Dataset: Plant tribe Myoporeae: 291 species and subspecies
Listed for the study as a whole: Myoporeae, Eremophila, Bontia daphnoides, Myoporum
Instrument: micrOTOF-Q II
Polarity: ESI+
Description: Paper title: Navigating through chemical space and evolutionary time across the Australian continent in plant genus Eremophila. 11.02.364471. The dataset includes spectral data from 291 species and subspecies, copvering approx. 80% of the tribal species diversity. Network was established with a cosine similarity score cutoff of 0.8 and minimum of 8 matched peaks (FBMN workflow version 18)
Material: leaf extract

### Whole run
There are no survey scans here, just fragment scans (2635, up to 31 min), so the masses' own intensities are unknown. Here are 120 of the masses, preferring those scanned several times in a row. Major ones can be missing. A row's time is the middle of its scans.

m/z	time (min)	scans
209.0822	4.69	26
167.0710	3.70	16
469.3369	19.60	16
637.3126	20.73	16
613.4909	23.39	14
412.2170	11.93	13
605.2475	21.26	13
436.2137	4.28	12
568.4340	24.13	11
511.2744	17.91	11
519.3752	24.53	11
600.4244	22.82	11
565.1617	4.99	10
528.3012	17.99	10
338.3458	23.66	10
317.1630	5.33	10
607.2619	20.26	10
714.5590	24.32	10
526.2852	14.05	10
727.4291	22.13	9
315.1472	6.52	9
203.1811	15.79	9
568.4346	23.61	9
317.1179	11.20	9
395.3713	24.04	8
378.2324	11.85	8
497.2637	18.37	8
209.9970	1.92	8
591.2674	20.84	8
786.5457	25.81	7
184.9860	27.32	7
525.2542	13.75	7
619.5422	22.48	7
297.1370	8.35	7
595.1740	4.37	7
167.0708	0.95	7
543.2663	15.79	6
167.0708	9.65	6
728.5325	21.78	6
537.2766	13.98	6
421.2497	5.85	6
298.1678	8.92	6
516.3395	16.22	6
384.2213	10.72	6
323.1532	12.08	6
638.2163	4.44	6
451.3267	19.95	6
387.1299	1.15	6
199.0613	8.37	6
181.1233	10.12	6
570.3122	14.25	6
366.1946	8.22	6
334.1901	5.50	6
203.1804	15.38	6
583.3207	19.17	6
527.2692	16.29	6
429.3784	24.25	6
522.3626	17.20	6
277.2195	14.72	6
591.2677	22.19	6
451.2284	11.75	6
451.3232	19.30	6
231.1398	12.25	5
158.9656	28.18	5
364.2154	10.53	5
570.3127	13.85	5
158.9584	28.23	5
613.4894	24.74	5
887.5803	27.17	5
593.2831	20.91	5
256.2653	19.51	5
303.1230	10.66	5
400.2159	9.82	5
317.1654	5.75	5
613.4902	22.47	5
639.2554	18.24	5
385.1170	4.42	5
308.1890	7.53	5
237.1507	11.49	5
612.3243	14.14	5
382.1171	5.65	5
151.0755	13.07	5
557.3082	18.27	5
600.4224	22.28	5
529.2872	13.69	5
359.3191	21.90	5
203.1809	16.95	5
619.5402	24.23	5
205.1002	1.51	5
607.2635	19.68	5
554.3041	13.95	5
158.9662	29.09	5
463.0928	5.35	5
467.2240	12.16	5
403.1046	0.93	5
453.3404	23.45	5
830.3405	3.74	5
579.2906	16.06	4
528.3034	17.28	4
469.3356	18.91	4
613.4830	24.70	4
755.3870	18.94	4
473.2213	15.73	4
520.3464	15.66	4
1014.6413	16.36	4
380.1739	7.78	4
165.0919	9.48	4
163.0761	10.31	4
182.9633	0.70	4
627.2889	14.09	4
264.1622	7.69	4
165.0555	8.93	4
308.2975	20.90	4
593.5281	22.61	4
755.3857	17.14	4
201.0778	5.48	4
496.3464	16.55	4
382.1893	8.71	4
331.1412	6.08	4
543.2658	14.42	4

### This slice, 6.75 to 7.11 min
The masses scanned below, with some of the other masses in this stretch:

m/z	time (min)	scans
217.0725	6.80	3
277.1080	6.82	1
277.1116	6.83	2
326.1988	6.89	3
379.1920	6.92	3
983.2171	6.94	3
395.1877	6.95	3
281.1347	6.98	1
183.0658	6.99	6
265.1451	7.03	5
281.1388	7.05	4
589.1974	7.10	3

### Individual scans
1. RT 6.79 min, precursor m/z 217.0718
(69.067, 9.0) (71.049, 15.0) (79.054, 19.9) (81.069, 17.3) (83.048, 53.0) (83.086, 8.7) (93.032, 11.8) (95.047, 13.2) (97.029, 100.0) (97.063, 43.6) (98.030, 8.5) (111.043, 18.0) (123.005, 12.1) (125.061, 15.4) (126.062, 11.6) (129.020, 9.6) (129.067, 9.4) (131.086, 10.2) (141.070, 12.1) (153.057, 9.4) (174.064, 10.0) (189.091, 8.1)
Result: The ion is C9H13O6+. Confidence 0.98.
Peaks:
71.049 C4H7O+
79.054 C6H7+
81.069 C6H9+
83.048 C5H7O+
83.086 C6H11+
93.032 C6H5O+
97.029 C5H5O2+
97.063 C6H9O+
111.043 C6H7O2+
125.061 C7H9O2+ (loss of C2H4O4)

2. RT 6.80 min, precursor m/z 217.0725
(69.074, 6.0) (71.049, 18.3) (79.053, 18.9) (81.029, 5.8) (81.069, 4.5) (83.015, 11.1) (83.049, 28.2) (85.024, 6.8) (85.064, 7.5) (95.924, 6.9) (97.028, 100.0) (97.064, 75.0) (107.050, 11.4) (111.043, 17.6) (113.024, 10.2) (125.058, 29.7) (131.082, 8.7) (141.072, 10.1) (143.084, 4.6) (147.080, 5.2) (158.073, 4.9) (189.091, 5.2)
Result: The ion is C9H13O6+. Confidence 0.98.
Peaks:
71.049 C4H7O+
79.053 C6H7+
81.069 C6H9+
83.049 C5H7O+
85.064 C5H9O+
97.028 C5H5O2+
97.064 C6H9O+
107.050 C7H7O+
111.043 C6H7O2+
113.024 C5H5O3+
125.058 C7H9O2+ (loss of C2H4O4)

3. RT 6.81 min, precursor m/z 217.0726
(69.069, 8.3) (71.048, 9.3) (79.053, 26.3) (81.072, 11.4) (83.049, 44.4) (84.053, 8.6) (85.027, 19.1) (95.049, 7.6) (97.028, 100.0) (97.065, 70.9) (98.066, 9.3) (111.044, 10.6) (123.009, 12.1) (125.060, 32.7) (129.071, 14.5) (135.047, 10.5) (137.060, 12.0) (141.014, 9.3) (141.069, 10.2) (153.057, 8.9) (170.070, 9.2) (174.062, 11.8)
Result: The ion is C9H13O6+. Confidence 0.98.
Peaks:
69.069 C5H9+
71.048 C4H7O+
79.053 C6H7+
83.049 C5H7O+
85.027 C4H5O2+
95.049 C6H7O+
97.028 C5H5O2+
97.065 C6H9O+
111.044 C6H7O2+
125.060 C7H9O2+ (loss of C2H4O4)
137.060 C8H9O2+ (loss of CH4O4)

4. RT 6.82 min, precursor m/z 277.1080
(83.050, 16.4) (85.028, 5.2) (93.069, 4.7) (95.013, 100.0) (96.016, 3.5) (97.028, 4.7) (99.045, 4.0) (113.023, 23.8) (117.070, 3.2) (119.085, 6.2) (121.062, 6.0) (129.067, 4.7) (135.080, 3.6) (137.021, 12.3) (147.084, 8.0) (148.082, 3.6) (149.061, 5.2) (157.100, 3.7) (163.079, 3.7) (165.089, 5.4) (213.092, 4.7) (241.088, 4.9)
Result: Ion C15H17O5+, likely [M+H]+ of C15H16O5; structure open. Confidence 0.86.
Peaks:
83.050 C5H7O+
85.028 C4H5O2+
93.069 C7H9+
95.013 C5H3O2+
97.028 C5H5O2+
99.045 C5H7O2+
113.023 C5H5O3+
119.085 C9H11+
165.089 C10H13O2+
213.092 C14H13O2+ (loss of CH2O2 + H2O)

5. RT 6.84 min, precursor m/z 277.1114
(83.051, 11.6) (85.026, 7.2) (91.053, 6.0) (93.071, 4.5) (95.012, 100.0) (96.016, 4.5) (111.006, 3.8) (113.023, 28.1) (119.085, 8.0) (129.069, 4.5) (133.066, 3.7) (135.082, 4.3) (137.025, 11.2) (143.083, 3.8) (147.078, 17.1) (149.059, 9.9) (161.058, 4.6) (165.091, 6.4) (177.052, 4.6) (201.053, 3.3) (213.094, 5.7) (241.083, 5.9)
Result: Ion C15H17O5+, likely [M+H]+ of C15H16O5; structure open. This scan alone may not settle the call. Confidence 0.80.
Peaks:
91.053 C7H7+
93.071 C7H9+
95.012 C5H3O2+
113.023 C5H5O3+
119.085 C9H11+
129.069 C10H9+
149.059 C9H9O2+
161.058 C10H9O2+
165.091 C10H13O2+
241.083 C15H13O3+ (loss of 2 H2O)

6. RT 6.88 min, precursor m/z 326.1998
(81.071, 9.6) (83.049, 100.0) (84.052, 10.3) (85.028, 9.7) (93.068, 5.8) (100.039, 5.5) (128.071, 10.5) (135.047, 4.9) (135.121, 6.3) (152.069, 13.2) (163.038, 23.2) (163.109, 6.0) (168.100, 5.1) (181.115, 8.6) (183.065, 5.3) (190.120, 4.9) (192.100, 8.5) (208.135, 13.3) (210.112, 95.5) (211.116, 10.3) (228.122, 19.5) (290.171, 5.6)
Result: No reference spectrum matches. Formula candidates: C17H28NO5+ 0.29. Low-mass fragments fit 81.071 C6H9+.

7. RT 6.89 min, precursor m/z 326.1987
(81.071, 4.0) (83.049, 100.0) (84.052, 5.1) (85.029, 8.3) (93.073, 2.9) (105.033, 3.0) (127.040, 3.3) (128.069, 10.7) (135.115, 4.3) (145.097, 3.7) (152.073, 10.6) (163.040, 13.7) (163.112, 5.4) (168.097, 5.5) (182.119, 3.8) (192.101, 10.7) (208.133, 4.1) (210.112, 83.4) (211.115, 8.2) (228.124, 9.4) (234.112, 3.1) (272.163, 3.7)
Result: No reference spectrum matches. Formula candidates: C17H28NO5+ 0.69. Assuming C17H28NO5+: fragments: 228.124 C11H18NO4+, 210.112 C11H16NO3+, 208.133 C12H18NO2+, 192.101 C11H14NO2+, 163.112 C11H15O+, 163.040 C9H7O3+, 135.115 C10H15+, 128.069 C6H10NO2+, 85.029 C4H5O2+, 83.049 C5H7O+.

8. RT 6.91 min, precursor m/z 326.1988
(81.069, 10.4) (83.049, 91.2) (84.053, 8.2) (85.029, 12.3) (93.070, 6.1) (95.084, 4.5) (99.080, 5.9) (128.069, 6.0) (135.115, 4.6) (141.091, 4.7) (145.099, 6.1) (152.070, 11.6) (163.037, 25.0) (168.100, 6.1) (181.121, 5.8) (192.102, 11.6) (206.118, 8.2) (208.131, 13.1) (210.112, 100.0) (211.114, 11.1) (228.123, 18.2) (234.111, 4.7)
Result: Tentative composition C17H28NO5+. This spectrum alone may not be enough to confirm it. Confidence 0.62.
Peaks:
81.069 C6H9+
83.049 C5H7O+
85.029 C4H5O2+
93.070 C7H9+
95.084 C7H11+
99.080 C6H11O+
128.069 C6H10NO2+
135.115 C10H15+
141.091 C8H13O2+
152.070 C8H10NO2+
168.100 C9H14NO2+
181.121 C11H17O2+
192.102 C11H14NO2+
206.118 C12H16NO2+
208.131 C12H18NO2+
210.112 C11H16NO3+
228.123 C11H18NO4+ (loss of C6H10O)

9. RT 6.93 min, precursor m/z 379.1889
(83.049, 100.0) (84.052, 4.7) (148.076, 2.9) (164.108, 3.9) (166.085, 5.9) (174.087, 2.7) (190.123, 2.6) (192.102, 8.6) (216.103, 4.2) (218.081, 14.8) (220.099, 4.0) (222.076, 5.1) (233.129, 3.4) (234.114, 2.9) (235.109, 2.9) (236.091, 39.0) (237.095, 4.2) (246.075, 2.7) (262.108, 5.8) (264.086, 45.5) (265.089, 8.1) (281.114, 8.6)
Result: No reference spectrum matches. Formula candidates: C19H27N2O6+ 0.30.

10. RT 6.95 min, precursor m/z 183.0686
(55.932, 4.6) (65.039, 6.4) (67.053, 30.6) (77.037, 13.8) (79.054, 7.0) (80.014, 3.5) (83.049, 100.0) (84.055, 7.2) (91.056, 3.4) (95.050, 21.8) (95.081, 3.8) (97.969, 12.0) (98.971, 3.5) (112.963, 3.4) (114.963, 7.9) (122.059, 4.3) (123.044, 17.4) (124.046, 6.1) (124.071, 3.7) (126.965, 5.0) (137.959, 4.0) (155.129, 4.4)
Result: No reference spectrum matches. Formula candidates: C10H7N4+ 0.19. Low-mass fragments fit 65.039 C5H5+.

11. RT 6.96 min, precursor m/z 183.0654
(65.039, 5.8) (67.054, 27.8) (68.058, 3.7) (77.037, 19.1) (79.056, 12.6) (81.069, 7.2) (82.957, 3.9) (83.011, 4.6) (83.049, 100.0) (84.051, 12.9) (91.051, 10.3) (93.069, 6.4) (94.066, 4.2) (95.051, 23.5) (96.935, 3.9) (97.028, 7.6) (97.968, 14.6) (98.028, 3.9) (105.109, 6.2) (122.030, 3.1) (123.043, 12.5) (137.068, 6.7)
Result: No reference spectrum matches. Formula candidates: C9H11O4+ 0.59. If right, neutral C9H10O4, [M+H]+. Assuming C9H11O4+: peaks explained: 123.043 C7H7O2+, 97.028 C5H5O2+, 93.069 C7H9+, 83.049 C5H7O+, 81.069 C6H9+, 77.037 C6H5+, 67.054 C5H7+, 65.039 C5H5+. Mass differences fit C2H4O2 to 123.043.

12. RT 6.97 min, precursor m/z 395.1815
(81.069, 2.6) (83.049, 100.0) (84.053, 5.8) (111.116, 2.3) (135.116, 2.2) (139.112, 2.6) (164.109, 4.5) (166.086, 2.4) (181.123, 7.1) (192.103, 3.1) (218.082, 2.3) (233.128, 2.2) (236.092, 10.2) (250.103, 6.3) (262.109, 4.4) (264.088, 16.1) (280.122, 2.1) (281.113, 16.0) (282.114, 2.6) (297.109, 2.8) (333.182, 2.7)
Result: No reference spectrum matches. Formula candidates: C19H27N2O7+ 0.09.

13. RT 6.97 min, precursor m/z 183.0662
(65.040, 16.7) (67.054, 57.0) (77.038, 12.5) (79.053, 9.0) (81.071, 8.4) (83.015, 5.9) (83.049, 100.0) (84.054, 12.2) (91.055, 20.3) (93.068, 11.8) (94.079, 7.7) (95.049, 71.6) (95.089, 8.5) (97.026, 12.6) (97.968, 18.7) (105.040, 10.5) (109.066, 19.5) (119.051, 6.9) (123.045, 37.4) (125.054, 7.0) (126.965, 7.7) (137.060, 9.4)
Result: The ion is C9H11O4+. Confidence 1.00.
Peaks:
65.040 C5H5+
67.054 C5H7+
77.038 C6H5+
79.053 C6H7+
83.049 C5H7O+
91.055 C7H7+ (loss of C2H4O4)
95.049 C6H7O+ (loss of C3H4O3)
109.066 C7H9O+ (loss of C2H2O3)
123.045 C7H7O2+ (loss of C2H4O2)
137.060 C8H9O2+ (loss of CH2O2)

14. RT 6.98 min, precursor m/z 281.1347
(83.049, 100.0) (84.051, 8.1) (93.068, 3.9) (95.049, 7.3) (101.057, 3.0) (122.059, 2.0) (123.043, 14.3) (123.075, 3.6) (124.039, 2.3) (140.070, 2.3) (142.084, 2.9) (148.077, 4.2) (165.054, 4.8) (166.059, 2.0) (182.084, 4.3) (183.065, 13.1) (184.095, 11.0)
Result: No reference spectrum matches. Formula candidates: C10H21N2O7+ 0.26.

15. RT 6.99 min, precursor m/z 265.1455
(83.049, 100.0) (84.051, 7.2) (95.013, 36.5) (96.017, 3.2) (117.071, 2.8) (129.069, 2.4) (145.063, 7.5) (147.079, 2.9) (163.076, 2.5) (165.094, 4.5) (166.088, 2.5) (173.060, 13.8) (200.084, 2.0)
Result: Ion C15H21O4+, likely [M+H]+ of C15H20O4; structure open. Confidence 0.84.
Peaks:
83.049 C5H7O+
95.013 C5H3O2+
145.063 C10H9O+

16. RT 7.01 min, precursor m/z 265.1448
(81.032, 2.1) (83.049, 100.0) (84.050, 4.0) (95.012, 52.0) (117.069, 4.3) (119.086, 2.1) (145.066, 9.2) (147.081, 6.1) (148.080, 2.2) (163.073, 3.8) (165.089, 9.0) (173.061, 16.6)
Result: Ion C15H21O4+, likely [M+H]+ of C15H20O4; structure open. Confidence 0.84.
Peaks:
83.049 C5H7O+
95.012 C5H3O2+
117.069 C9H9+
147.081 C10H11O+

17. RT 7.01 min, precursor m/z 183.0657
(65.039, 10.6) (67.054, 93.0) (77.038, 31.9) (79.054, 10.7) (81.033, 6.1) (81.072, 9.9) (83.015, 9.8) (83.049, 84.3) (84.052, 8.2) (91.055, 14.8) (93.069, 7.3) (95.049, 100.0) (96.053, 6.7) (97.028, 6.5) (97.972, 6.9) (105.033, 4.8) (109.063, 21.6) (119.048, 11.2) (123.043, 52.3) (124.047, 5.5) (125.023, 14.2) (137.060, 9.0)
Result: The ion is C9H11O4+. Confidence 1.00.
Peaks:
65.039 C5H5+
67.054 C5H7+
77.038 C6H5+
79.054 C6H7+
81.033 C5H5O+
83.049 C5H7O+
91.055 C7H7+ (loss of C2H4O4)
93.069 C7H9+ (loss of C2H2O4)
95.049 C6H7O+ (loss of C3H4O3)
97.028 C5H5O2+ (loss of C4H6O2)
105.033 C7H5O+ (loss of C2H6O3)
109.063 C7H9O+ (loss of C2H2O3)
119.048 C8H7O+ (loss of CH2O2 + H2O)
123.043 C7H7O2+ (loss of C2H4O2)
125.023 C6H5O3+ (loss of C3H6O)
137.060 C8H9O2+ (loss of CH2O2)

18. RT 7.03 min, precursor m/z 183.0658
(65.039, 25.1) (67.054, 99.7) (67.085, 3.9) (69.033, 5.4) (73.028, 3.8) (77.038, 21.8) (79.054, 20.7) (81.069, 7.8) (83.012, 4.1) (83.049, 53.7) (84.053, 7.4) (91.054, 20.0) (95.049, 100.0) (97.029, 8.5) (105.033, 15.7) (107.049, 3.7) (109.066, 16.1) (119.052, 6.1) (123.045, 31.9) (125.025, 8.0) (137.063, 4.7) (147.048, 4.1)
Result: The ion is C9H11O4+. Confidence 1.00.
Peaks:
65.039 C5H5+
67.054 C5H7+
69.033 C4H5O+
77.038 C6H5+
79.054 C6H7+
81.069 C6H9+
83.012 C4H3O2+
83.049 C5H7O+
91.054 C7H7+ (loss of C2H4O4)
95.049 C6H7O+ (loss of C3H4O3)
97.029 C5H5O2+ (loss of C4H6O2)
105.033 C7H5O+ (loss of C2H6O3)
123.045 C7H7O2+ (loss of C2H4O2)

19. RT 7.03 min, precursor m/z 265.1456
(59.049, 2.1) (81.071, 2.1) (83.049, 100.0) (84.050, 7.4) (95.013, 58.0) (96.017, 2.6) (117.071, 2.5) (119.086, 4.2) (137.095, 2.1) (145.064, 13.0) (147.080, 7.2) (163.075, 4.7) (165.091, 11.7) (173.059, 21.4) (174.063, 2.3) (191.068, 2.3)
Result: Ion C15H21O4+, likely [M+H]+ of C15H20O4; structure open. Confidence 0.84.
Peaks:
83.049 C5H7O+
95.013 C5H3O2+
119.086 C9H11+
145.064 C10H9O+
147.080 C10H11O+
163.075 C10H11O2+
165.091 C10H13O2+

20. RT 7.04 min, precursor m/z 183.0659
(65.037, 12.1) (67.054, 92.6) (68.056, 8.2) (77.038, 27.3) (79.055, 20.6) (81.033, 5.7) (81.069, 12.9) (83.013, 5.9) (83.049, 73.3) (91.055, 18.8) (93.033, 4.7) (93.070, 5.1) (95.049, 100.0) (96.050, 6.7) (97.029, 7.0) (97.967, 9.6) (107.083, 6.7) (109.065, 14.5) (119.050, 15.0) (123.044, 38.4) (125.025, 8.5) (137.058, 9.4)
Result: The ion is C9H11O4+. Confidence 1.00.
Peaks:
65.037 C5H5+
67.054 C5H7+
77.038 C6H5+
79.055 C6H7+
81.033 C5H5O+
81.069 C6H9+
83.013 C4H3O2+
83.049 C5H7O+
91.055 C7H7+ (loss of C2H4O4)
93.033 C6H5O+ (loss of C3H6O3)
93.070 C7H9+ (loss of C2H2O4)
95.049 C6H7O+ (loss of C3H4O3)
97.029 C5H5O2+ (loss of C4H6O2)
109.065 C7H9O+ (loss of C2H2O3)
119.050 C8H7O+ (loss of CH2O2 + H2O)
123.044 C7H7O2+ (loss of C2H4O2)
125.025 C6H5O3+ (loss of C3H6O)

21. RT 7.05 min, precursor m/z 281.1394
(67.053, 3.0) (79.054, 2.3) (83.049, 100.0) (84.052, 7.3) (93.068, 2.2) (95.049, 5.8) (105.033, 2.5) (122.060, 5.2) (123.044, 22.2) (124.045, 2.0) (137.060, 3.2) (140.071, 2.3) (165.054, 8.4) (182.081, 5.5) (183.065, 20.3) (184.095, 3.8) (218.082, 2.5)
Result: Ion C15H21O5+, likely [M+H]+ of C15H20O5; structure open. Confidence 0.81.
Peaks:
83.049 C5H7O+
95.049 C6H7O+
123.044 C7H7O2+
165.054 C9H9O3+
183.065 C9H11O4+ (loss of C6H10O)

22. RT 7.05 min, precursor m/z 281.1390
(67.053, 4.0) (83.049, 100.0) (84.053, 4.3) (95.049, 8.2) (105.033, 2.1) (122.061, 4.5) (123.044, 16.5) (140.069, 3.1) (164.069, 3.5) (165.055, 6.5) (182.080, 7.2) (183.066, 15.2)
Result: Ion C15H21O5+, likely [M+H]+ of C15H20O5; structure open. Confidence 0.81.
Peaks:
67.053 C5H7+
83.049 C5H7O+
95.049 C6H7O+
123.044 C7H7O2+
165.055 C9H9O3+
183.066 C9H11O4+ (loss of C6H10O)

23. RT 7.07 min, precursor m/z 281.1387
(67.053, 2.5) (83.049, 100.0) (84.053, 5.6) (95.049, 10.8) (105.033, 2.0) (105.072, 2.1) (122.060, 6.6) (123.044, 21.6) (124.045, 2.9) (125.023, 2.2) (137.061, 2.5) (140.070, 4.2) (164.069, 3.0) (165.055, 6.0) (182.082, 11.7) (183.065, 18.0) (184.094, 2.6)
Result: Ion C15H21O5+, likely [M+H]+ of C15H20O5; structure open. Confidence 0.80.
Peaks:
83.049 C5H7O+
95.049 C6H7O+
123.044 C7H7O2+
165.055 C9H9O3+
183.065 C9H11O4+ (loss of C6H10O)

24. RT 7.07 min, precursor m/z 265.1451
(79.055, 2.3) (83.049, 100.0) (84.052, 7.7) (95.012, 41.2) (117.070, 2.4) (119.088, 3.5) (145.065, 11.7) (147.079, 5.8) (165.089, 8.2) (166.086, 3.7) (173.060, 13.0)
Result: Ion C15H21O4+, likely [M+H]+ of C15H20O4; structure open. Confidence 0.84.
Peaks:
83.049 C5H7O+
95.012 C5H3O2+
145.065 C10H9O+
147.079 C10H11O+
165.089 C10H13O2+

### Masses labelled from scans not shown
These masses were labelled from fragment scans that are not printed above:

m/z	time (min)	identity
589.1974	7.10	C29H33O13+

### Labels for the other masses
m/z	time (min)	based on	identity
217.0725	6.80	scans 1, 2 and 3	C9H13O6+
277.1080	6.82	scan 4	probably C15H16O5 [M+H]+
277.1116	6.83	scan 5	probably C15H16O5 [M+H]+
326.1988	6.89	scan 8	tentatively C17H28NO5+
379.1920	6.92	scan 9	no label
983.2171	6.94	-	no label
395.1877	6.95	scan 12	no label
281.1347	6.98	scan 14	no label
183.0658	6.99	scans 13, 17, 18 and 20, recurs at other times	C9H11O4+ (perhaps background, or a peak's tail)
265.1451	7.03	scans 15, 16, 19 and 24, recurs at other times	probably C15H20O4 [M+H]+ (perhaps background, or a peak's tail)
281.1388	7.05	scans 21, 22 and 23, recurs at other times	probably C15H20O5 [M+H]+ (perhaps background, or a peak's tail)